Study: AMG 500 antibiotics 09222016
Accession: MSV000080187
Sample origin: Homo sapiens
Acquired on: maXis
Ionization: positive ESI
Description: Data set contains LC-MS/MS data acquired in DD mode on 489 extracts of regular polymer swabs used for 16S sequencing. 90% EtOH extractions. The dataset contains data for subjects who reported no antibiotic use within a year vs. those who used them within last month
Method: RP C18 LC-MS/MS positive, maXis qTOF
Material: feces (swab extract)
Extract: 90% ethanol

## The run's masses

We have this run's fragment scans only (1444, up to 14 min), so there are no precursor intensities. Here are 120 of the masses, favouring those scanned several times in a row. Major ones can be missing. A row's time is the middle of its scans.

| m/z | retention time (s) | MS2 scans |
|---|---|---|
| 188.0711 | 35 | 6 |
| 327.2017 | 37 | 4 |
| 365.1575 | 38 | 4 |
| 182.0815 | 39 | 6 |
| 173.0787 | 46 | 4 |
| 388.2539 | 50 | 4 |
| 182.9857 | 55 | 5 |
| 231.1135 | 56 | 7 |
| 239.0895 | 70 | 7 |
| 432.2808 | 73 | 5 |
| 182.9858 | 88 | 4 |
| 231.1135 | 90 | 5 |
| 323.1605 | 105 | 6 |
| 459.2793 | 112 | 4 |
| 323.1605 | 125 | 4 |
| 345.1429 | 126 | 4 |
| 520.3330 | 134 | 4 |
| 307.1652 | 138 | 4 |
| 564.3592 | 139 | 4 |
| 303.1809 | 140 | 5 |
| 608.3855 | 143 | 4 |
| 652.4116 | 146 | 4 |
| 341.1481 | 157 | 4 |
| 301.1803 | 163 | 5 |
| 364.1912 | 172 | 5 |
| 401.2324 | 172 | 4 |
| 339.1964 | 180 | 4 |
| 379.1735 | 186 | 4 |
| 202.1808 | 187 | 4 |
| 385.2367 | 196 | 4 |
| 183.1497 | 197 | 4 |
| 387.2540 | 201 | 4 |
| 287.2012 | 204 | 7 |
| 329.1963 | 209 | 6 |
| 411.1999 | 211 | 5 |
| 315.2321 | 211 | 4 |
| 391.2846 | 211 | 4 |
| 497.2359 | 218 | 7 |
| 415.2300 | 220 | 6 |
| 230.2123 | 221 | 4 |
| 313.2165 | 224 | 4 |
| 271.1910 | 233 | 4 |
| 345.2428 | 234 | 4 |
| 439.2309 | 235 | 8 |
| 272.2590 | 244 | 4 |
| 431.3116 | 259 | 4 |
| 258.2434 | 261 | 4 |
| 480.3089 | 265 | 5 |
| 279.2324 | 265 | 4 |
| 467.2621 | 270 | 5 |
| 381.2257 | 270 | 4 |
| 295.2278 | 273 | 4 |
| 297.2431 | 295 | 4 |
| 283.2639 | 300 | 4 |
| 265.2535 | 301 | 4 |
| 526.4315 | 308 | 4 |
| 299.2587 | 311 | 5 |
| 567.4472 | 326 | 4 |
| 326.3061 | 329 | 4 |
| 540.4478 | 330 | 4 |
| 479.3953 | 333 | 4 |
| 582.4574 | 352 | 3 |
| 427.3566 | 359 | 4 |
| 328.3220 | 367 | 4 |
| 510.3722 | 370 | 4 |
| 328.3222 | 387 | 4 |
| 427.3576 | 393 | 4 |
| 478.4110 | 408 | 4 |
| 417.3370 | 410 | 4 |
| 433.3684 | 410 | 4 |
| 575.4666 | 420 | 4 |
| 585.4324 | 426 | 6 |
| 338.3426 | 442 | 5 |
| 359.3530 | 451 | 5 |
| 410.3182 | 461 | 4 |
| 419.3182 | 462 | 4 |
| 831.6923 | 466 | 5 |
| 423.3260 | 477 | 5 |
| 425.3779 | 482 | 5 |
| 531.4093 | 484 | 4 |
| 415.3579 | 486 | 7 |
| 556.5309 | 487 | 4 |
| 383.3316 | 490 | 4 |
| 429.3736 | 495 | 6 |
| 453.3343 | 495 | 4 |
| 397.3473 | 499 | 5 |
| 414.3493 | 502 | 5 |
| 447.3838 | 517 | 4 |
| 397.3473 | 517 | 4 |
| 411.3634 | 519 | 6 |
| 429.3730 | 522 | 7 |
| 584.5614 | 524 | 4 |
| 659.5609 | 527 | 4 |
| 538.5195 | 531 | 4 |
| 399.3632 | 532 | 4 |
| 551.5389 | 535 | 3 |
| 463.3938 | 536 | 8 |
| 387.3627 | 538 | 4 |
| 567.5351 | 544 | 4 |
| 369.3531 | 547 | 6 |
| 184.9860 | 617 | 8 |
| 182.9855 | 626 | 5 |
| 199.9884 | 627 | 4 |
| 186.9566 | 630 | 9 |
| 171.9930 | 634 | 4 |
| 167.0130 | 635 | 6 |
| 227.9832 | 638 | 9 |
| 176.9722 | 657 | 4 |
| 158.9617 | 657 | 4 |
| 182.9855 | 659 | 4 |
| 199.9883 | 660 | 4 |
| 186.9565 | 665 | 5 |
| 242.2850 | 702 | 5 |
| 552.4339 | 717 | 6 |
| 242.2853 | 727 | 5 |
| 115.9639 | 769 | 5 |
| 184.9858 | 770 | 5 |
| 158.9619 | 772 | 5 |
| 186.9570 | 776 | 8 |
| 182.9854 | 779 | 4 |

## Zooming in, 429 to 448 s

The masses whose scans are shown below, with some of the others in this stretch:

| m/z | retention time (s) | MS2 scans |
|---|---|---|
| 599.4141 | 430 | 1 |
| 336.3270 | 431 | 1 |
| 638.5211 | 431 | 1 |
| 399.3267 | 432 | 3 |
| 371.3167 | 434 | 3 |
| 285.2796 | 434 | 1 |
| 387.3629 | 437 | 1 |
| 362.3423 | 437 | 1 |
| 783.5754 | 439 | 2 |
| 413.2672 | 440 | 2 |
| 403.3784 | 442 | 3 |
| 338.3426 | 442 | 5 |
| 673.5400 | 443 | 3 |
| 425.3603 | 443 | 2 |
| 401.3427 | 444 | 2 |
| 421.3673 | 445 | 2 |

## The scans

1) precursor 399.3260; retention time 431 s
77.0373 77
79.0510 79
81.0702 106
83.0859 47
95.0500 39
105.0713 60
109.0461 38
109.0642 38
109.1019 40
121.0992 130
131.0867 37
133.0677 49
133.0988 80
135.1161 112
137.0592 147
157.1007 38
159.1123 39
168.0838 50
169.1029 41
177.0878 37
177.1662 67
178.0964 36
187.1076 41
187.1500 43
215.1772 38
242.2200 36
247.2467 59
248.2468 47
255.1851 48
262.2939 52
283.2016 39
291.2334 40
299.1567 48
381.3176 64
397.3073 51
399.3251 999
Best ion formula, uncertain: C27H43O2+.

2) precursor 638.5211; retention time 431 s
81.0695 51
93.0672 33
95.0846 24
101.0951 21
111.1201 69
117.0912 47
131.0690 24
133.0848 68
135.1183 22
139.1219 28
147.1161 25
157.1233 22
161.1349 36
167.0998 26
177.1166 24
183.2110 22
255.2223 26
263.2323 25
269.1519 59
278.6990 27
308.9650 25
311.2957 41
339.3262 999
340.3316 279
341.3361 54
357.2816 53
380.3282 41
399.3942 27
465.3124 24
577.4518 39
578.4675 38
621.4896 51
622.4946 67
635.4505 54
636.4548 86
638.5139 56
Likely formula C34H68O9 ([M+NH4]+, ion C34H72NO9+).
Annotated peaks: 81.0695: C6H9+; 117.0912: C6H13O2+; 269.1519: C18H21O2+; 311.2957: C20H39O2+; 339.3262: C22H43O2+; 621.4896: C34H69O9+ (NH3 lost); 638.5139: C34H72NO9+ precursor
Structure candidates for C34H68O9 [M+NH4]+, most likely first: CCCCCCCCCCCCCCCCCCCC(=O)OCCOCCOCCOCCOCCOCCOCCO (in silico), p=0.18; CCCCCCCCC=CCCCCCCCCOCCOCCOCCOCCOCCOCCOCCOCCO, p=0.07; none of these, p=0.75

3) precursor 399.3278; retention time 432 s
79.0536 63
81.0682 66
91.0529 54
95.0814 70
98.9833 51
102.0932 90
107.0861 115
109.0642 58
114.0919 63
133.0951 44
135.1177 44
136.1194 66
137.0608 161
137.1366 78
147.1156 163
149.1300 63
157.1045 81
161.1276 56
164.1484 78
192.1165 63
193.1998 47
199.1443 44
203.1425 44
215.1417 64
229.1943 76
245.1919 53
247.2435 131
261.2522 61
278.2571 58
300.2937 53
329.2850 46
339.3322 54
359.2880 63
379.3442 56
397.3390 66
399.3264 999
Best ion formula, uncertain: C27H43O2+. This scan alone may not settle the call.

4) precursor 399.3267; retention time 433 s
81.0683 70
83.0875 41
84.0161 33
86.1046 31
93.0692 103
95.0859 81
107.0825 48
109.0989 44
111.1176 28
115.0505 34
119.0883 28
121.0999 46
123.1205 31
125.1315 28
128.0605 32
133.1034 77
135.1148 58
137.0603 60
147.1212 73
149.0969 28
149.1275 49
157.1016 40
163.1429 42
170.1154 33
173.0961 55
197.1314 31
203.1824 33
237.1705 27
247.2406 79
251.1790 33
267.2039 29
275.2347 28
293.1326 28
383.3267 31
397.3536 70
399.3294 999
Small ions: 157.1016 C12H13+, 149.1275 C6H17N2O2+, 149.0969 C10H13O+, 137.0603 C8H9O2+, 125.1315 C9H17+, 111.1176 C8H15+, 95.0859 C7H11+, 93.0692 C7H9+. No formula scored well. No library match.

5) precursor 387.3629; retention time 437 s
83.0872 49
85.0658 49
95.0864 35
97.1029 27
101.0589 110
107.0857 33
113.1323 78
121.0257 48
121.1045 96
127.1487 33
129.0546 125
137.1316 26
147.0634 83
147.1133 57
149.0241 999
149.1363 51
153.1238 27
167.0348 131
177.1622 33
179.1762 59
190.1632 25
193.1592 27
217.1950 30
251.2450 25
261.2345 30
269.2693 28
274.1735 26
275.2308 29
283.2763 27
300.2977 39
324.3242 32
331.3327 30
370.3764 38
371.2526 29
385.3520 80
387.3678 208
Best ion formula, uncertain: C27H47O+. This scan alone may not settle the call. Some main peaks are unassigned, so the spectrum may be mixed.

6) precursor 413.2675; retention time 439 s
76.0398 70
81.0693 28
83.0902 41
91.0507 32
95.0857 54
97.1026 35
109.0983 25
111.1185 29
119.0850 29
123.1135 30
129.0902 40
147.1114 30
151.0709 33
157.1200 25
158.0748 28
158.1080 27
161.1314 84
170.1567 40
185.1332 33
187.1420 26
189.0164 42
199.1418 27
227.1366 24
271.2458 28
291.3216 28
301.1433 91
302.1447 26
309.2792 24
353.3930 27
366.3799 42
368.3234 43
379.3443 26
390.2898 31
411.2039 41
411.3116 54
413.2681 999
Ion formula C24H38NaO4+; adduct and structure open. This scan alone may not settle the call.

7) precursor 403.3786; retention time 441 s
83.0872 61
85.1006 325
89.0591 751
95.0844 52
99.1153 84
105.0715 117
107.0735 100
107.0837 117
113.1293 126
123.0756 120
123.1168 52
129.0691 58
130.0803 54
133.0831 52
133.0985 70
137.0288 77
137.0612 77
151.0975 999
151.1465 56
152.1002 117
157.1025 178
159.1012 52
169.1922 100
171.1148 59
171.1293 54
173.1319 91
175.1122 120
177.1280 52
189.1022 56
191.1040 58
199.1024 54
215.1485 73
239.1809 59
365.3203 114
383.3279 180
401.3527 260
Likely formula C24H50O4 ([M+H]+, ion C24H51O4+).

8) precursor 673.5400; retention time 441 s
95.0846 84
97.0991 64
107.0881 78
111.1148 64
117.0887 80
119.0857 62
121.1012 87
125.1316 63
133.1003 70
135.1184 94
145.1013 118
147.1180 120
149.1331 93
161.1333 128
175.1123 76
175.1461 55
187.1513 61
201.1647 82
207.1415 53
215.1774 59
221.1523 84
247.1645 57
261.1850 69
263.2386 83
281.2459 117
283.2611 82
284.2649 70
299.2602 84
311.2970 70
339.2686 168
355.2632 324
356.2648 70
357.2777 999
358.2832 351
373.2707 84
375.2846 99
Best ion formula, uncertain: C42H73O6+.
Annotated peaks: 95.0846: C7H11+; 119.0857: C9H11+; 121.1012: C9H13+; 125.1316: C9H17+; 133.1003: C10H13+; 145.1013: C11H13+; 149.1331: C11H17+; 161.1333: C12H17+; 175.1123: C12H15O+; 201.1647: C15H21+; 221.1523: C14H21O2+; 261.1850: C17H25O2+; 281.2459: C18H33O2+; 339.2686: C24H35O+; 355.2632: C24H35O2+; 357.2777: C24H37O2+
Structure candidates for C42H72O6 [M+H]+, most likely first: CCCCCCC(O)CC=CCCCCCCCC(=O)OC1CCC2(C)C(CCC3C2CC(O)C2(C)C(C(C)CCC(=O)O)CCC32)C1 (in silico), p=0.07; CCCCCCC(O)CC=CCCCCCCCC(=O)OC1CCC2(C)C(C1)CC(O)C1C2CCC2(C)C(C(C)CCC(=O)O)CCC12 (in silico), p=0.04; none of these, p=0.89

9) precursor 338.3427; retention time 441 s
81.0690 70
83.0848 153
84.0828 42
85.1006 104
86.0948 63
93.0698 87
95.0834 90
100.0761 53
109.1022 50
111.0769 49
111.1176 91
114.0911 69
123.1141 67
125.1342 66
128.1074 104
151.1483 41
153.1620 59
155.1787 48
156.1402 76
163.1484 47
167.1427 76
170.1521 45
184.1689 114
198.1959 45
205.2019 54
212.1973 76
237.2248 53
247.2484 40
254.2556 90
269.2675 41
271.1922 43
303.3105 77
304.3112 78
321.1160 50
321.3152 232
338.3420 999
Ion formula C22H44NO+; adduct and structure open.

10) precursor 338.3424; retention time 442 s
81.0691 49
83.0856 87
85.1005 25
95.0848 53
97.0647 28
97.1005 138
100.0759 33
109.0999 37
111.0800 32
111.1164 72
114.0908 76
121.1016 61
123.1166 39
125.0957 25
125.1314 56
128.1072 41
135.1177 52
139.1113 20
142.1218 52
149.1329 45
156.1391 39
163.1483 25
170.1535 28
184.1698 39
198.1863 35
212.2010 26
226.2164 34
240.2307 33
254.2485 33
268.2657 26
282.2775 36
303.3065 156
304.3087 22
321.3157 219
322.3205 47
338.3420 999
Tentatively the lipid FA 22:1 amide (C22H43NO, [M+H]+).
Annotated peaks: 81.0691: C6H9+; 83.0856: C6H11+; 85.1005: C6H13+; 95.0848: C7H11+; 97.0647: C6H9O+; 97.1005: C7H13+; 100.0759: C5H10NO+; 111.0800: C7H11O+; 111.1164: C8H15+; 114.0908: C6H12NO+; 121.1016: C9H13+; 123.1166: C9H15+; 125.0957: C8H13O+; 128.1072: C7H14NO+; 135.1177: C10H15+; 139.1113: C9H15O+ (C13H29N lost); 142.1218: C8H16NO+ (C14H28 lost); 149.1329: C11H17+; 156.1391: C9H18NO+ (C13H26 lost); 163.1483: C12H19+; 170.1535: C10H20NO+ (C12H24 lost); 184.1698: C11H22NO+ (C11H22 lost); 212.2010: C13H26NO+ (C9H18 lost); 226.2164: C14H28NO+ (C8H16 lost); 240.2307: C15H30NO+ (C7H14 lost); 254.2485: C16H32NO+ (C6H12 lost); 282.2775: C18H36NO+ (C4H8 lost); 321.3157: C22H41O+ (NH3 lost); 338.3420: C22H44NO+ precursor

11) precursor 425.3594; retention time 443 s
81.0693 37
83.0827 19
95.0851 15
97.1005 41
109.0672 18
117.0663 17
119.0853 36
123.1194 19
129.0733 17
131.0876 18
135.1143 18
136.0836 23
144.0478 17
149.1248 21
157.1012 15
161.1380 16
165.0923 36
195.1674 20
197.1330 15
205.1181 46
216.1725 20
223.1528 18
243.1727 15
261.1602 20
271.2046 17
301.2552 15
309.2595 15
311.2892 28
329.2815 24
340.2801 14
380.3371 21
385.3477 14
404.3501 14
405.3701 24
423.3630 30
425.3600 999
Comes out with scan 7, and together they fit one molecule, C24H50O4, as [M+H]+ there and [M+Na]+ here. That would make the ion C24H50NaO4+.

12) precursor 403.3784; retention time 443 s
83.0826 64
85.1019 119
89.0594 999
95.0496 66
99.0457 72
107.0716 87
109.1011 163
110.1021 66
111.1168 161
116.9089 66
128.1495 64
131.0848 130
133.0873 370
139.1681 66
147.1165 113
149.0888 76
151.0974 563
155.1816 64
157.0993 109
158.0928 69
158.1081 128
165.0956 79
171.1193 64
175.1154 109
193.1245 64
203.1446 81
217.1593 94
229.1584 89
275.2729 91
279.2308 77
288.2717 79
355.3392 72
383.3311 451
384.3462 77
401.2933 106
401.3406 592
Likely formula C24H50O4 ([M+H]+, ion C24H51O4+).

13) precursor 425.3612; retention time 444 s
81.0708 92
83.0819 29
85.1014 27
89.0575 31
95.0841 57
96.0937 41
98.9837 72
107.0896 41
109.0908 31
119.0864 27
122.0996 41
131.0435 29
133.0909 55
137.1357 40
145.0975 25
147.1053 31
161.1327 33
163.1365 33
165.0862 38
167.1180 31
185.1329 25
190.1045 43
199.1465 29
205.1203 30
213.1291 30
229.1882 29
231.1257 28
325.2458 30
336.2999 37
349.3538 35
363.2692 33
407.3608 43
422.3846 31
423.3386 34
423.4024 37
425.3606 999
Elutes with scan 7, and together they fit one molecule, C24H50O4, as [M+H]+ there and [M+Na]+ here. So this ion is probably C24H50NaO4+.

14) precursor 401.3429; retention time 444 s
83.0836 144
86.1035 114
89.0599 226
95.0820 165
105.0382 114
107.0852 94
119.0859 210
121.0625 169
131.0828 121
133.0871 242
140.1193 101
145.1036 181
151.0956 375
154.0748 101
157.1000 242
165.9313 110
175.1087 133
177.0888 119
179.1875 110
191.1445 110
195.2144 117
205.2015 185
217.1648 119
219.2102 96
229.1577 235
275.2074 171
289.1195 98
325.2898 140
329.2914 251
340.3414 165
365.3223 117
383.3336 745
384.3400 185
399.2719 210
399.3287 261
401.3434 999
Best ion formula, uncertain: C27H45O2+.

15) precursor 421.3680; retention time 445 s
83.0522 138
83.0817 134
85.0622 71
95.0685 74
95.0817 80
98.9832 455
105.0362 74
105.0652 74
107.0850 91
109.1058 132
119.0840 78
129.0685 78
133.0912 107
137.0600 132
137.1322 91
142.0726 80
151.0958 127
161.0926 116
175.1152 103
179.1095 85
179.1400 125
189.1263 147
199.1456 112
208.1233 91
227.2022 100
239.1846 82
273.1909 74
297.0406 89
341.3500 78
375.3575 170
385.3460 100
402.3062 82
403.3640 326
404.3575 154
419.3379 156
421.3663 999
Likely formula C27H48O3 ([M+H]+, ion C27H49O3+). Some main peaks are unassigned, so the spectrum may be mixed.

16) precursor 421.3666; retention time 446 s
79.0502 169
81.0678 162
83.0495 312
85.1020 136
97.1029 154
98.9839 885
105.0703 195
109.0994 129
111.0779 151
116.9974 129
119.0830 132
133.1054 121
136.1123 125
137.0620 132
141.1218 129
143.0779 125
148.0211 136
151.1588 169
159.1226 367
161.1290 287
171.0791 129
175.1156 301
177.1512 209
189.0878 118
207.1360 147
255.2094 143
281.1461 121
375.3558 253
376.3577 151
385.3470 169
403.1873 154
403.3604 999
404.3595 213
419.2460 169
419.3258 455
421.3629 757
Small ions: 136.1123 C9H14N+, 105.0703 C8H9+, 85.1020 C6H13+, 83.0495 C5H7O+. No formula scored well. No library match.

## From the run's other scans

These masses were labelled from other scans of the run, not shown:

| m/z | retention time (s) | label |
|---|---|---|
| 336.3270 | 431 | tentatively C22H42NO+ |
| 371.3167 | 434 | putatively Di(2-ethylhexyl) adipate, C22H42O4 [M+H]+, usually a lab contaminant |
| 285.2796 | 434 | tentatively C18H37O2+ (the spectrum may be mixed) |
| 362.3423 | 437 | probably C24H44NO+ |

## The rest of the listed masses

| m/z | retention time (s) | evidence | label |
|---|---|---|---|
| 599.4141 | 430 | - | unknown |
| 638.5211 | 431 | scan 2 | probably C34H68O9 [M+NH4]+ |
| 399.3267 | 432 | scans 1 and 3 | tentatively C27H43O2+ |
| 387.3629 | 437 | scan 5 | tentatively C27H47O+ (the spectrum may be mixed) |
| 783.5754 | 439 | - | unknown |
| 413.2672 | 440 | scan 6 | probably C24H38NaO4+ |
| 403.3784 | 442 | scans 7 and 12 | probably C24H50O4 [M+H]+ |
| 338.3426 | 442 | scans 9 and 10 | tentatively FA 22:1 amide, C22H43NO [M+H]+, usually a lab contaminant |
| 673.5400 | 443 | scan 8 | tentatively C42H73O6+ |
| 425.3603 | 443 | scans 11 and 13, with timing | probably [M+Na]+ of the molecule that gives 403.3784 (C24H50O4) |
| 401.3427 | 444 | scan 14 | tentatively C27H45O2+ |
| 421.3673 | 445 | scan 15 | probably C27H48O3 [M+H]+ (the spectrum may be mixed) |

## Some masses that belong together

- At 442 s, 2 masses probably come from one molecule, C24H50O4: 403.3784 [M+H]+ and 425.3603 [M+Na]+.